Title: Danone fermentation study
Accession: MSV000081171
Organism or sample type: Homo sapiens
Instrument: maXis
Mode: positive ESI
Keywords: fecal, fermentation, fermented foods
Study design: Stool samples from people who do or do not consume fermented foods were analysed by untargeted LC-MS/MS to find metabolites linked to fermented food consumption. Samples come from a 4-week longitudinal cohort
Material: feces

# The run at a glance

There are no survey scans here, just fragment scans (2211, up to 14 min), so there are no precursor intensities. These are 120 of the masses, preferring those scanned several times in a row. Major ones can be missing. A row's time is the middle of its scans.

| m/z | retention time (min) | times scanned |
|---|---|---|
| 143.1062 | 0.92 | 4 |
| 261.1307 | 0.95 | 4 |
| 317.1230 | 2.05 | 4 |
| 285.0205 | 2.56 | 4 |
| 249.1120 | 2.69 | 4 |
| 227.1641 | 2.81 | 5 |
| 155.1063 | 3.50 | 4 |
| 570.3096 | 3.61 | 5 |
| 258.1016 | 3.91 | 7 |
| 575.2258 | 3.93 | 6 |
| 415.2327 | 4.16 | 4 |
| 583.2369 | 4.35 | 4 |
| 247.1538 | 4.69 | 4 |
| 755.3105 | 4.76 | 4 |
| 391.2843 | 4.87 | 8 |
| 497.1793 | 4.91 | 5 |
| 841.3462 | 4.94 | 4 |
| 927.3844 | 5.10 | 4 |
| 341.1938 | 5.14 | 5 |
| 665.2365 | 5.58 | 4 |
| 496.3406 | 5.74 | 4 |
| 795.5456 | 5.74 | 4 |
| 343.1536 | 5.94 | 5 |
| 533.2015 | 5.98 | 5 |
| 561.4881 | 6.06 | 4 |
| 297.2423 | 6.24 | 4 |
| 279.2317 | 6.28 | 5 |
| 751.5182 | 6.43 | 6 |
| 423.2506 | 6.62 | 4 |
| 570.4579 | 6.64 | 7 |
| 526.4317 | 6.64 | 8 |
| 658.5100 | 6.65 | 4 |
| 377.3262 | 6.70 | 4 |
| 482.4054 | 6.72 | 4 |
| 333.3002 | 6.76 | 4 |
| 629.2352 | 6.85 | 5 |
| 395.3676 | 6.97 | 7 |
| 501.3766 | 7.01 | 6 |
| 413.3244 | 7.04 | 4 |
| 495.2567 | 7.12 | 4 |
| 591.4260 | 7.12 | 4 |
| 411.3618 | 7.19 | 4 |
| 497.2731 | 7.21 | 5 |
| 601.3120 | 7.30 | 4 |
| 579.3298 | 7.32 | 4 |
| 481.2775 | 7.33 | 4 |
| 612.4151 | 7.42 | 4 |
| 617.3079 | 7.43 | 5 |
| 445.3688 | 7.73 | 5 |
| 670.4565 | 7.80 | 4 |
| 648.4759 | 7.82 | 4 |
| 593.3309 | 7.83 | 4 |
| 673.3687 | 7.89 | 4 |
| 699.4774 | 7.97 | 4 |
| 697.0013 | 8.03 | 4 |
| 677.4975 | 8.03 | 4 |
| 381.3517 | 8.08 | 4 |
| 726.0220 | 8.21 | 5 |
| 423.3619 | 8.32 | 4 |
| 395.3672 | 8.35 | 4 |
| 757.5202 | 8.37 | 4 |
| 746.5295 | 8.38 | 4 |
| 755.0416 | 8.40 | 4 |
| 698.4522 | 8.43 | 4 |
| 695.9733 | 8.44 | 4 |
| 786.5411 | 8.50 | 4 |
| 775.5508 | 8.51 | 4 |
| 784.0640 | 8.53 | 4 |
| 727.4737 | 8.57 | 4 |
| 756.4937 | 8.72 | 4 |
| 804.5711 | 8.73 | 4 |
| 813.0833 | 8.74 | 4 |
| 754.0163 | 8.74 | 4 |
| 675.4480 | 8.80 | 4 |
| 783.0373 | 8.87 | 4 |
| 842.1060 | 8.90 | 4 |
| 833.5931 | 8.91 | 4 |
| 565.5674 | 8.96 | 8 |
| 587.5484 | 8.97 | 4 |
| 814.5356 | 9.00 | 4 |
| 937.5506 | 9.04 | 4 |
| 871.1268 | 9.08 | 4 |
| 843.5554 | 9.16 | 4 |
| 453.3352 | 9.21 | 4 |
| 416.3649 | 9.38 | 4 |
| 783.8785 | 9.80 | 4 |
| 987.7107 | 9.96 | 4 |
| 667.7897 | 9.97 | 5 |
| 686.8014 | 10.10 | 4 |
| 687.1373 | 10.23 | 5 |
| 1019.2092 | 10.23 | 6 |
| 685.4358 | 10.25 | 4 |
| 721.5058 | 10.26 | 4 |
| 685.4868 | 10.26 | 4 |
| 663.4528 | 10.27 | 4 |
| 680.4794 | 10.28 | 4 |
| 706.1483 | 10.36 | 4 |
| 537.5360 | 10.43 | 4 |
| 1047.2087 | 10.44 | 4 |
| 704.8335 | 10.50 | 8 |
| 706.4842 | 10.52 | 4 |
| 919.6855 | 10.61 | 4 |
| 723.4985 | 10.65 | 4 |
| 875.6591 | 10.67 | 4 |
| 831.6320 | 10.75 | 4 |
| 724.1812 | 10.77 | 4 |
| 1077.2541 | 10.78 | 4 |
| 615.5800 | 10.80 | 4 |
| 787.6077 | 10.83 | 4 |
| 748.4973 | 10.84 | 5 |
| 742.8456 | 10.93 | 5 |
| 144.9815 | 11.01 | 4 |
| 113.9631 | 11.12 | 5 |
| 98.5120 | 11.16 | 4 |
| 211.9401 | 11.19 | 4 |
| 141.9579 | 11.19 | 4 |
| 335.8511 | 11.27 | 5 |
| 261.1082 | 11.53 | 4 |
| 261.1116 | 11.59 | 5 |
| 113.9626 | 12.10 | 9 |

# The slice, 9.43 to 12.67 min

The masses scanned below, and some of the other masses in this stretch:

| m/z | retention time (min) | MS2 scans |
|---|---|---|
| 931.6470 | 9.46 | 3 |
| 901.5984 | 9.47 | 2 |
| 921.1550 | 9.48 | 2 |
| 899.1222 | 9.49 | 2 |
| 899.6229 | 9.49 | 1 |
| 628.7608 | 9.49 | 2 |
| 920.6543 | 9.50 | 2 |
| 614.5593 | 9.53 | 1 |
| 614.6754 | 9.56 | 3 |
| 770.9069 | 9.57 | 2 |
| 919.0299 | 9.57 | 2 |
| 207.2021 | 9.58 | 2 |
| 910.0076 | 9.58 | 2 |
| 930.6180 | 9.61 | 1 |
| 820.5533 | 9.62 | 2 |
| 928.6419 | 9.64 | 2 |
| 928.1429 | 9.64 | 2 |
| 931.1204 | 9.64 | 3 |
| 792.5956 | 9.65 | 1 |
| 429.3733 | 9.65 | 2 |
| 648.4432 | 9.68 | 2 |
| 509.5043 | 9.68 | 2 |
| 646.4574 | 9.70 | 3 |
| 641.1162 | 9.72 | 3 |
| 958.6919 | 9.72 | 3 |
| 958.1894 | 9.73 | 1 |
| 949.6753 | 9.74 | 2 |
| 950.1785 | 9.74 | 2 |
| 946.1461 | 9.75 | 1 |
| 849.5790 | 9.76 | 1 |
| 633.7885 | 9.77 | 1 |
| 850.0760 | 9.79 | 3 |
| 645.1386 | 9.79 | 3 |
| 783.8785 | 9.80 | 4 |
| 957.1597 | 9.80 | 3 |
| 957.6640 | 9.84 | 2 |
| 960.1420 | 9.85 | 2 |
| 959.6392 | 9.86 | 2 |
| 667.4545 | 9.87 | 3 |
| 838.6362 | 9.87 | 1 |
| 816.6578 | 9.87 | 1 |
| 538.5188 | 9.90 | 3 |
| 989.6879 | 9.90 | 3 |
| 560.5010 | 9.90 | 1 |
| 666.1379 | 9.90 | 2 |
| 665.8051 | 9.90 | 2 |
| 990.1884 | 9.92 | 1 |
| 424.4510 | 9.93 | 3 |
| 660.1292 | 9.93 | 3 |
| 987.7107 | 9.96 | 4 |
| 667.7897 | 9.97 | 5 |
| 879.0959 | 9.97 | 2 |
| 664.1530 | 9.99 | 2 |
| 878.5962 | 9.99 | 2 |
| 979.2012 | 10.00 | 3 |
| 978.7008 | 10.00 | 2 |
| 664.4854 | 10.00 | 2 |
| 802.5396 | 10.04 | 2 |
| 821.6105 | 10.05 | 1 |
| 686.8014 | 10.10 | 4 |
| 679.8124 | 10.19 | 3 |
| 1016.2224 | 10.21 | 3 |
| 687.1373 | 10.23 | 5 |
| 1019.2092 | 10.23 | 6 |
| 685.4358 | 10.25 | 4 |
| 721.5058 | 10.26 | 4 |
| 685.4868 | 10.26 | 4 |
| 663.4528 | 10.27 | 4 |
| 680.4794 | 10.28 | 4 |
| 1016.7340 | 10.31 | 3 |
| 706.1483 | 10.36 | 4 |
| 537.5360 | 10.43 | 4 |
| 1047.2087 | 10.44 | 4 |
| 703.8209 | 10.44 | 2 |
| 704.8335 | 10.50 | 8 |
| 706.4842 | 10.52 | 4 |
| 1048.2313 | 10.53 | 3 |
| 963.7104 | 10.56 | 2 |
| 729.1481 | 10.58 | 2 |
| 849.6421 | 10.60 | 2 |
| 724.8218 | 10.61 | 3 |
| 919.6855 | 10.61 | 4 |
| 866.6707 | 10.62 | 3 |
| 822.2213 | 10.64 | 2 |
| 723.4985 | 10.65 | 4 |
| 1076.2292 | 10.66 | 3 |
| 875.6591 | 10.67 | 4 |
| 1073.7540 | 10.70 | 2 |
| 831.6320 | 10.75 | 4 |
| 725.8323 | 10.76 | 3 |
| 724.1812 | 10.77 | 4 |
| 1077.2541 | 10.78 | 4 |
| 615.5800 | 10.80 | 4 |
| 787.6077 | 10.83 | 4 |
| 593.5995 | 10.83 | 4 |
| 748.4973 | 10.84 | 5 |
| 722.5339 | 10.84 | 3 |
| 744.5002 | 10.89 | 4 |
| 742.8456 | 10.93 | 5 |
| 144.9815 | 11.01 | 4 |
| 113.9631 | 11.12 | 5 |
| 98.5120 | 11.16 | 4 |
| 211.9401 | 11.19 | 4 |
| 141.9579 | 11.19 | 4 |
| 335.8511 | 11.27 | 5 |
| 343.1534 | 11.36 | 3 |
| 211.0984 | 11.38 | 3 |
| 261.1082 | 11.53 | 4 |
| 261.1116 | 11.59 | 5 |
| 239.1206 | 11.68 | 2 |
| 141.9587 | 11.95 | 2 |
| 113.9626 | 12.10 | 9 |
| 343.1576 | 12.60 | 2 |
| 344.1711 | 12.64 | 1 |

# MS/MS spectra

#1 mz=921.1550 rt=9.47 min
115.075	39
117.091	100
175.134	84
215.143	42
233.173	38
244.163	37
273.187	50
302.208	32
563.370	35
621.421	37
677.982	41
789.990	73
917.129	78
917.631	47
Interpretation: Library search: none. No formula scored well. Fragments with one fitting formula: 117.091 C6H13O2+.

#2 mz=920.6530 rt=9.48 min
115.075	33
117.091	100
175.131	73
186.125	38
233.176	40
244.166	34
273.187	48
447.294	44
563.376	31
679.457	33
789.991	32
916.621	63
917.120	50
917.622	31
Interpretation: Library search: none. No formula scored well. Fragments with one fitting formula: 117.091 C6H13O2+.

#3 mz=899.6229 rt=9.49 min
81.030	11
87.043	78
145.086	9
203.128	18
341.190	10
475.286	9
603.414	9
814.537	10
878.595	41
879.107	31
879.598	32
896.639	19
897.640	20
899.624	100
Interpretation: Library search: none. No formula scored well. Fragments with one fitting formula: 145.086 C7H13O3+, 87.043 C4H7O2+.

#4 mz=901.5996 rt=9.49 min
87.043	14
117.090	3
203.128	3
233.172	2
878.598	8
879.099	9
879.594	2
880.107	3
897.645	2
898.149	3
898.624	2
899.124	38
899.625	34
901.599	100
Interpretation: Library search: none. No formula scored well. Fragments with one fitting formula: 87.043 C4H7O2+.

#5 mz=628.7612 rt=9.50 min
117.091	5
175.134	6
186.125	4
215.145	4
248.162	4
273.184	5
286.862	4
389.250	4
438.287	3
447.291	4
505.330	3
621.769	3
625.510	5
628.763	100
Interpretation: Reads as inorganic or metal-containing ion. A better scan would help confirm this. Estimated probability 0.78.

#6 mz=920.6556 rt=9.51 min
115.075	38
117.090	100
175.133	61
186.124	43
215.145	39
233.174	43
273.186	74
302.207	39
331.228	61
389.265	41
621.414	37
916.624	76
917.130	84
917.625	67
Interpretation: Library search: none. No formula scored well.

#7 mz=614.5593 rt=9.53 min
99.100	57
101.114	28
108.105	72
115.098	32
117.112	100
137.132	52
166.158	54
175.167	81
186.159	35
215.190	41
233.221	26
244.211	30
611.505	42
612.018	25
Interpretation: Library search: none. No formula scored well. Fragments with one fitting formula: 166.158 C11H20N+, 137.132 C10H17+.

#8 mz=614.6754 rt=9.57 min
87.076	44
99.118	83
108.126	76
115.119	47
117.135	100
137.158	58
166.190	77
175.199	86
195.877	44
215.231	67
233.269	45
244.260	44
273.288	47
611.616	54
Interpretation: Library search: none. No formula scored well. Fragments with one fitting formula: 99.118 C7H15+.

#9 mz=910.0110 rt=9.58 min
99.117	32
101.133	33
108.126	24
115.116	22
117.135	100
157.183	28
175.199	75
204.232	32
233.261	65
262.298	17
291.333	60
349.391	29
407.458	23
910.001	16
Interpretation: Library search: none. No formula scored well. Fragments with one fitting formula: 101.133 C7H17+, 99.117 C7H15+.

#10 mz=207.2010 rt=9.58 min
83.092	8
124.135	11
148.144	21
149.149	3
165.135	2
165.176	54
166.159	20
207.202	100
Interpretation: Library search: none. No formula scored well.

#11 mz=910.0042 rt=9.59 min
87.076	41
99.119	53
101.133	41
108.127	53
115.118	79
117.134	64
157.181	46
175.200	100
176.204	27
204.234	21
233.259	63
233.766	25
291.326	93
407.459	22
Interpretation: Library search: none. No formula scored well. Fragments with one fitting formula: 101.133 C7H17+.

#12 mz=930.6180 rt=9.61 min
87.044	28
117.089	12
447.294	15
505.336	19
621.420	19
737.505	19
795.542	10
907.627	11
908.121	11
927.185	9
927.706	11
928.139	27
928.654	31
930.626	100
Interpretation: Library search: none. No formula scored well. Fragments with one fitting formula: 87.044 C4H7O2+.

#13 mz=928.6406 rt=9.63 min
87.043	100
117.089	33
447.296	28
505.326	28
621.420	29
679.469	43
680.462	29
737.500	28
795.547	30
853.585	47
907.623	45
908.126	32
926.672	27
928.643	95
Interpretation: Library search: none. No formula scored well. Fragments with one fitting formula: 87.043 C4H7O2+.

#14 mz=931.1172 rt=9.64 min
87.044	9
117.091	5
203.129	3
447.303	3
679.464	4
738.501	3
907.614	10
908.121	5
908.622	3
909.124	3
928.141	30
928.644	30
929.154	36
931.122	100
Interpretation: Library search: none. No formula scored well. Fragments with one fitting formula: 117.091 C6H13O2+, 87.044 C4H7O2+.

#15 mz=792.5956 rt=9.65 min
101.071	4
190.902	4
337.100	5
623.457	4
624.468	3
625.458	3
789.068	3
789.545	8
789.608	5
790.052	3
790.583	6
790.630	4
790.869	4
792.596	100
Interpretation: Best ion formula, uncertain: C44H83NNaO9+. This ion alone may not settle the call.

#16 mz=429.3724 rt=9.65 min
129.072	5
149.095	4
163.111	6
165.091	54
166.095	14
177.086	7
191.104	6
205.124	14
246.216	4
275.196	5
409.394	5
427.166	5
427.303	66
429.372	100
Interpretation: Ion formula C29H49O2+; adduct and structure open.

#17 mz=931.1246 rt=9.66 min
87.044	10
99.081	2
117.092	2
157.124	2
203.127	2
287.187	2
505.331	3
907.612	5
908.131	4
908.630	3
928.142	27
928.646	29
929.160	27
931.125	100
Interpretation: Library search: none. No formula scored well. Fragments with one fitting formula: 117.092 C6H13O2+, 87.044 C4H7O2+.

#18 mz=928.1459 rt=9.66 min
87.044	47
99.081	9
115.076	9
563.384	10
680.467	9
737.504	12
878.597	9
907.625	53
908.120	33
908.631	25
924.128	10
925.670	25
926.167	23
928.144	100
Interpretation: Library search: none. No formula scored well. Fragments with one fitting formula: 115.076 C6H11O2+, 99.081 C6H11O+, 87.044 C4H7O2+.

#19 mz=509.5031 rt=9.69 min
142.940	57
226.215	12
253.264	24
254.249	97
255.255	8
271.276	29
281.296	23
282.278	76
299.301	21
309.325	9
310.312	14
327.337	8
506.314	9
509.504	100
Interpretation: [M+H]+ of C32H64N2O2; a weak lead is N-[2-(tetradecanoylamino)ethyl]hexadecanamide, CCCCCCCCCCCCCCCC(=O)NCCNC(=O)CCCCCCCCCCCCC or something close to it. Estimated probability 0.60.
Fragment ions: 509.504: C32H65N2O2+ precursor | 327.337: C20H43N2O+ | 309.325: C20H41N2+ | 282.278: C18H36NO+ | 281.296: C18H37N2+ | 254.249: C16H32NO+ | 253.264: C16H33N2+ | 226.215: C14H28NO+

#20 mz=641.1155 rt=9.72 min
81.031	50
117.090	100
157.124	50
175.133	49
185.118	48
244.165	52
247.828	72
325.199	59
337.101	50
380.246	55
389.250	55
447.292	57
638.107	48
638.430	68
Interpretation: Best ion formula, uncertain: C30H25O16+. A better scan would help confirm this. Much of the strong signal is not assigned to this ion.

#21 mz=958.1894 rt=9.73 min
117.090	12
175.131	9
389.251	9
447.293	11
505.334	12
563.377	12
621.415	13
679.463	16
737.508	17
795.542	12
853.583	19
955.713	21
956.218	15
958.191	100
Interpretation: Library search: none. No formula scored well.

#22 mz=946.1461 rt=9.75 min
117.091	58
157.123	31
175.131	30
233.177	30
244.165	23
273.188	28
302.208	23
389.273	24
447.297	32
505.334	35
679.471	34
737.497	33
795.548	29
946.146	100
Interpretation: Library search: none. No formula scored well. Fragments with one fitting formula: 157.123 C9H17O2+, 117.091 C6H13O2+.

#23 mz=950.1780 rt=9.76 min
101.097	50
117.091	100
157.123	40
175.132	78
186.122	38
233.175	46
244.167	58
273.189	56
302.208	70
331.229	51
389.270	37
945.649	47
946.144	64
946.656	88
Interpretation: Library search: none. No formula scored well. Fragments with one fitting formula: 157.123 C9H17O2+, 101.097 C6H13O+.

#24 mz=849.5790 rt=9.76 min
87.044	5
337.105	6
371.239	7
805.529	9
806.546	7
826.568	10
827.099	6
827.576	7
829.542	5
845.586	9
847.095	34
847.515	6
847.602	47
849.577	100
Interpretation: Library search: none. No formula scored well. Fragments with one fitting formula: 87.044 C4H7O2+.

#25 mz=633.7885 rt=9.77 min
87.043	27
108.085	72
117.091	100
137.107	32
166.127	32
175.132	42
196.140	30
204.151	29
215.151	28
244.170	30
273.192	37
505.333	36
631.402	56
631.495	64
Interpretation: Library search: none. No formula scored well. Fragments with one fitting formula: 137.107 C8H13N2+, 87.043 C4H7O2+.

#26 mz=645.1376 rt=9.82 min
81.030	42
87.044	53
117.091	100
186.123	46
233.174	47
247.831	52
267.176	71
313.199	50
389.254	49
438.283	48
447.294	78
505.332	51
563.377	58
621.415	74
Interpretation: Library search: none. No formula scored well. Fragments with one fitting formula: 117.091 C6H13O2+, 87.044 C4H7O2+.

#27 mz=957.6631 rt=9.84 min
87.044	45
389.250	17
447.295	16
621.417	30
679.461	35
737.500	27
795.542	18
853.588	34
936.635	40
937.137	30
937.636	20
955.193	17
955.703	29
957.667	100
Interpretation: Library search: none. No formula scored well. Fragments with one fitting formula: 87.044 C4H7O2+.

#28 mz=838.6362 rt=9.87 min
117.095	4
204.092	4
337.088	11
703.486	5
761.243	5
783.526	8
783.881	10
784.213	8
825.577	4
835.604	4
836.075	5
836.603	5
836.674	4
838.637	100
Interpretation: Best ion formula, uncertain: C46H89NNaO10+. This ion alone may not settle the call.

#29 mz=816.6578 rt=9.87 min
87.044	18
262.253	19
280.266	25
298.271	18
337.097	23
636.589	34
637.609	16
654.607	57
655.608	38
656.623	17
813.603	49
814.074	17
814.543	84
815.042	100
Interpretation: Best ion formula, uncertain: C46H90NO10+.

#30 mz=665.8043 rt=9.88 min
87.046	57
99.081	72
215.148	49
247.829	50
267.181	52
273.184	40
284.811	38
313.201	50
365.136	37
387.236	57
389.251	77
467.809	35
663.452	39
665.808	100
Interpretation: Reads as inorganic or metal-containing ion. A better scan would help confirm this. Estimated probability 0.78.

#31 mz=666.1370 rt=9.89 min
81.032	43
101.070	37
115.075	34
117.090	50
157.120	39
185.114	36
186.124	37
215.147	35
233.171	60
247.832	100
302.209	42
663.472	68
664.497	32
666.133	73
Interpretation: Reads as inorganic or metal-containing ion. A better scan would help confirm this. Estimated probability 0.70.

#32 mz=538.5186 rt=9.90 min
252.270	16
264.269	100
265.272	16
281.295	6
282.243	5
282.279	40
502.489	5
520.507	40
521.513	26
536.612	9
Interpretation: The fragments point to ceramide: Cer 18:1;O2/16:0, C34H67NO3, [M+H]+.
Fragment ions: 520.507: C34H66NO2+ loss of H2O | 282.279: C18H36NO+ | 282.243: C17H32NO2+ | 264.269: C18H34N+

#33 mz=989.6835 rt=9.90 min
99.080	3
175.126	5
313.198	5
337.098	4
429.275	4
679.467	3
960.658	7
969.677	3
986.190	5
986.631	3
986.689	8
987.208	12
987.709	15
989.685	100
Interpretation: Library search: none. No formula scored well. Losses from the precursor: HF to 969.677. Fragments with one fitting formula: 99.080 C6H11O+.

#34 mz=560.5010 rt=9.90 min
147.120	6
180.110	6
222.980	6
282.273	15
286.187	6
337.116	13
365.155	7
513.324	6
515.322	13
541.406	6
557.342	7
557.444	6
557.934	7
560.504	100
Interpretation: Appears at about the same time as scan 32, and the two masses fit one molecule, C34H67NO3, as [M+H]+ there and [M+Na]+ here. From this scan alone: Best ion formula, uncertain: C36H66NO3+. A better scan would help confirm this.

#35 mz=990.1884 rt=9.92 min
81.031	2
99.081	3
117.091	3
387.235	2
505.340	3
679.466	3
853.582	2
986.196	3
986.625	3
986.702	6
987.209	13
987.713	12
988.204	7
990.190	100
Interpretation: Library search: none. No formula scored well. Fragments with one fitting formula: 117.091 C6H13O2+, 99.081 C6H11O+.

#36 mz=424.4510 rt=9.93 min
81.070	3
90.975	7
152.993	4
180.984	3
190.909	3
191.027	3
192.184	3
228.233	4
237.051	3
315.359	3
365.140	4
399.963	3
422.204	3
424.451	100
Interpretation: Best ion formula, uncertain: C28H58NO+. A better scan would help confirm this.

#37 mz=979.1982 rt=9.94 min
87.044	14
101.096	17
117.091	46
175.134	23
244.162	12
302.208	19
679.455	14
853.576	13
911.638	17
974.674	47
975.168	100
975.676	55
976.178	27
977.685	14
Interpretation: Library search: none. No formula scored well. Fragments with one fitting formula: 117.091 C6H13O2+, 101.096 C6H13O+, 87.044 C4H7O2+.

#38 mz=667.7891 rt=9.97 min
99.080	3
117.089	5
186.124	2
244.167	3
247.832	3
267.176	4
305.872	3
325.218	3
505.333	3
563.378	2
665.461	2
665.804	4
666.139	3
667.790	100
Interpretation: Reads as inorganic or metal-containing ion. A better scan would help confirm this. Estimated probability 0.78.

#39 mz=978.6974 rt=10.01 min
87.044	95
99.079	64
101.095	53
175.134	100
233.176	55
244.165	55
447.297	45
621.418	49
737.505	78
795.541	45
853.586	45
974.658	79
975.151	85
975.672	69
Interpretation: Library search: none. No formula scored well. Fragments with one fitting formula: 87.044 C4H7O2+.

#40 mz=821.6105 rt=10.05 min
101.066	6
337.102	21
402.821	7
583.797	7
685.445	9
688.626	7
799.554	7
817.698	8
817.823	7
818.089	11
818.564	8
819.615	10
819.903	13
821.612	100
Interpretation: Best ion formula, uncertain: C46H86NaO10+. This ion alone may not settle the call.

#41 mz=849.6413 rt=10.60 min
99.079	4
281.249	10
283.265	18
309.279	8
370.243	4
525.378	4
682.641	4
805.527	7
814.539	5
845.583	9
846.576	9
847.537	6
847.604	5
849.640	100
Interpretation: Best ion formula, uncertain: C48H90NaO10+. This ion alone may not settle the call.

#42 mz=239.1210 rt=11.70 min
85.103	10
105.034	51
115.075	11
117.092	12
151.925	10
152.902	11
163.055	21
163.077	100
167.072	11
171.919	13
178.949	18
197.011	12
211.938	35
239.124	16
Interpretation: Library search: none. No formula scored well.

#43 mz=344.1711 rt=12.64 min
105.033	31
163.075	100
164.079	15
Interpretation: Best ion formula, uncertain: C16H26NO7+. Estimated probability 0.81.
Fragment ions: 163.075: C10H11O2+ | 105.033: C7H5O+

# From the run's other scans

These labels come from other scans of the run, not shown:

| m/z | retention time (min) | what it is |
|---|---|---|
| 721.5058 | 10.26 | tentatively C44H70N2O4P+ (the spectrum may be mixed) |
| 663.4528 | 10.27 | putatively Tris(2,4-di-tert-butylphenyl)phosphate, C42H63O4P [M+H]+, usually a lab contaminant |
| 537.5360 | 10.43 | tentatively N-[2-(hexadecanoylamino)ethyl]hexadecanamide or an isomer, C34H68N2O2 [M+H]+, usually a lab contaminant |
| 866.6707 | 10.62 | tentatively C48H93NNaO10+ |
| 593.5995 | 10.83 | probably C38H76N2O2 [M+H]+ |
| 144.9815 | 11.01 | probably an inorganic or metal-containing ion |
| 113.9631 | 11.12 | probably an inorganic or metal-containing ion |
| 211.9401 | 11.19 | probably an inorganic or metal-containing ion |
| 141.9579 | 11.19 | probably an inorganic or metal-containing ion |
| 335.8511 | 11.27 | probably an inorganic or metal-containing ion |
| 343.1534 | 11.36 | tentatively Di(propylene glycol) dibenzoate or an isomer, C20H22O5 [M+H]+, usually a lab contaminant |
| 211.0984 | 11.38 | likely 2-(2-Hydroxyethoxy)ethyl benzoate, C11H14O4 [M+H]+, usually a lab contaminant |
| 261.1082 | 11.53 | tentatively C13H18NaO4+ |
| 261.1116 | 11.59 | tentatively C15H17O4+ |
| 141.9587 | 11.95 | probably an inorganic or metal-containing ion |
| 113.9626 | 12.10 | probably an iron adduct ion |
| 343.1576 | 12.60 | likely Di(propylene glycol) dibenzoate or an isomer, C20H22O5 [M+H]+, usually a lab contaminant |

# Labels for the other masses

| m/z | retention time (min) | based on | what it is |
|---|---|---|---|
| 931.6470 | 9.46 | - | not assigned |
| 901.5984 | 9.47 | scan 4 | not assigned |
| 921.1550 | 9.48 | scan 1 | not assigned |
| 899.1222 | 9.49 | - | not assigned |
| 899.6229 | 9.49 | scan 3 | not assigned |
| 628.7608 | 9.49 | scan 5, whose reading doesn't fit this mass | not assigned |
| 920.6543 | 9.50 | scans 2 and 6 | not assigned |
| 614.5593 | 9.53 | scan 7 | not assigned |
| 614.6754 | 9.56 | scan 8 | not assigned |
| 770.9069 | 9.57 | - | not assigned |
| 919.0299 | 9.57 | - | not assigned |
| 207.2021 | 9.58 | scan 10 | not assigned |
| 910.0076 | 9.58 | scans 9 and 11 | not assigned |
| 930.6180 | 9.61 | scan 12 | not assigned |
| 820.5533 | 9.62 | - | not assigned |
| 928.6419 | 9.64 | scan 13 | not assigned |
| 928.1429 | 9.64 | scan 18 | not assigned |
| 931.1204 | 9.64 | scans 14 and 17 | not assigned |
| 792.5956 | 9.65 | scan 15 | tentatively C44H83NNaO9+ |
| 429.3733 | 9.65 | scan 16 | probably C29H49O2+ |
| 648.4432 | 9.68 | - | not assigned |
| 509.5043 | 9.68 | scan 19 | tentatively N-[2-(tetradecanoylamino)ethyl]hexadecanamide or an isomer, C32H64N2O2 [M+H]+, usually a lab contaminant |
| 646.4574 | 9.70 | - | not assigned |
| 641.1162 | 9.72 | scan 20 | tentatively C30H25O16+ (the spectrum may be mixed) |
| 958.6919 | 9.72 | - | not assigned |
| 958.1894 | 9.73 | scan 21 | not assigned |
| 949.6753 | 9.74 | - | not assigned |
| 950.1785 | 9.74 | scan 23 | not assigned |
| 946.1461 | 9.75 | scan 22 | not assigned |
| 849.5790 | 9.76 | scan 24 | not assigned |
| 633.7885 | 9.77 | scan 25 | not assigned |
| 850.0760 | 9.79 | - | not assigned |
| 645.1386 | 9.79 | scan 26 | not assigned |
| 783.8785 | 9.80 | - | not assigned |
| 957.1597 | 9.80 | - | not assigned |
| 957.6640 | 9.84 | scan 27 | not assigned |
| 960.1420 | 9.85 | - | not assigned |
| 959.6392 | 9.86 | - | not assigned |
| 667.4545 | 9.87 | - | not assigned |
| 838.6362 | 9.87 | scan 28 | tentatively C46H89NNaO10+ |
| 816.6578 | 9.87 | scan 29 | tentatively C46H90NO10+ |
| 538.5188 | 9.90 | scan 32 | Cer 18:1;O2/16:0, C34H67NO3 [M+H]+ |
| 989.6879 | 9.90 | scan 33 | not assigned |
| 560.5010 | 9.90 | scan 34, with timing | tentatively C36H66NO3+, though it may just be [M+Na]+ of the molecule that gives 538.5188 (Cer 18:1;O2/16:0) |
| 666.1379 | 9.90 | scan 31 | probably an inorganic or metal-containing ion |
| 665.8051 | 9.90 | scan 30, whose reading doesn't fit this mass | not assigned |
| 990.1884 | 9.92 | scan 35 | not assigned |
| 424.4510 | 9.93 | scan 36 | tentatively C28H58NO+ |
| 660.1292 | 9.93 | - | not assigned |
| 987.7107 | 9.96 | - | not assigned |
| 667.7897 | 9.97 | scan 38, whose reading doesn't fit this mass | not assigned |
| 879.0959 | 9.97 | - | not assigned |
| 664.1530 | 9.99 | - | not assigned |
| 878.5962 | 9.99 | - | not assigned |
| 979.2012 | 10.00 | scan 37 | not assigned |
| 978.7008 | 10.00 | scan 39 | not assigned |
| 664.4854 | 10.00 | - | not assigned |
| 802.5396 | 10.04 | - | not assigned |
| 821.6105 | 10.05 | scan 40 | tentatively C46H86NaO10+ |
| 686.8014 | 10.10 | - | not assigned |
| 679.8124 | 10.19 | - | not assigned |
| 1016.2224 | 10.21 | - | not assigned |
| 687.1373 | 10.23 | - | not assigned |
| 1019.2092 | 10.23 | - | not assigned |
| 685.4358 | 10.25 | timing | probably [M+Na]+ of the molecule that gives 663.4528 (putatively Tris(2,4-di-tert-butylphenyl)phosphate), usually a lab contaminant |
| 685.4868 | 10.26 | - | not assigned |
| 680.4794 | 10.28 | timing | probably [M+NH4]+ of the molecule that gives 663.4528 (putatively Tris(2,4-di-tert-butylphenyl)phosphate), usually a lab contaminant |
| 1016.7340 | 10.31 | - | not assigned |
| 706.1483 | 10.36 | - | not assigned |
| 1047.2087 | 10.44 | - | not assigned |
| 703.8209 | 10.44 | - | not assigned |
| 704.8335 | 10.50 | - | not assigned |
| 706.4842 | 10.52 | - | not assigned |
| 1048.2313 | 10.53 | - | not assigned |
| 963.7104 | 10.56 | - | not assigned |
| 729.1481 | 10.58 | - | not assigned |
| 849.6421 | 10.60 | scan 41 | tentatively C48H90NaO10+ |
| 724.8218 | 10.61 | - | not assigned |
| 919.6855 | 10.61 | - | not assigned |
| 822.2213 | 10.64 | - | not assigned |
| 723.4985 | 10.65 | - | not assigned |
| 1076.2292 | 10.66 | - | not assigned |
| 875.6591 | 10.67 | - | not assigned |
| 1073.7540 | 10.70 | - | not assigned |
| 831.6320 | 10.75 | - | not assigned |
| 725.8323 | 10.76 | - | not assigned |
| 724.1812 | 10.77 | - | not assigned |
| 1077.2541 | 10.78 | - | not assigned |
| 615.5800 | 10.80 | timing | probably [M+Na]+ of the molecule that gives 593.5995 (C38H76N2O2) |
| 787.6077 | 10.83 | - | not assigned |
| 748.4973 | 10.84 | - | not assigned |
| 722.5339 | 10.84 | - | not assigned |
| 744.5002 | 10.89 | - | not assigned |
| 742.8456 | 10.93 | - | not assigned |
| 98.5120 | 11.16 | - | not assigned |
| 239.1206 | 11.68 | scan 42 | not assigned |
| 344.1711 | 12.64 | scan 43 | tentatively C16H26NO7+ |

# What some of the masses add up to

- At 10.27 min, 3 masses probably come from one molecule, putatively Tris(2,4-di-tert-butylphenyl)phosphate (C42H63O4P), usually a lab contaminant: 663.4528 [M+H]+, 685.4358 [M+Na]+ and 680.4794 [M+NH4]+.
- At 10.83 min, 2 masses probably come from one molecule, C38H76N2O2: 593.5995 [M+H]+ and 615.5800 [M+Na]+.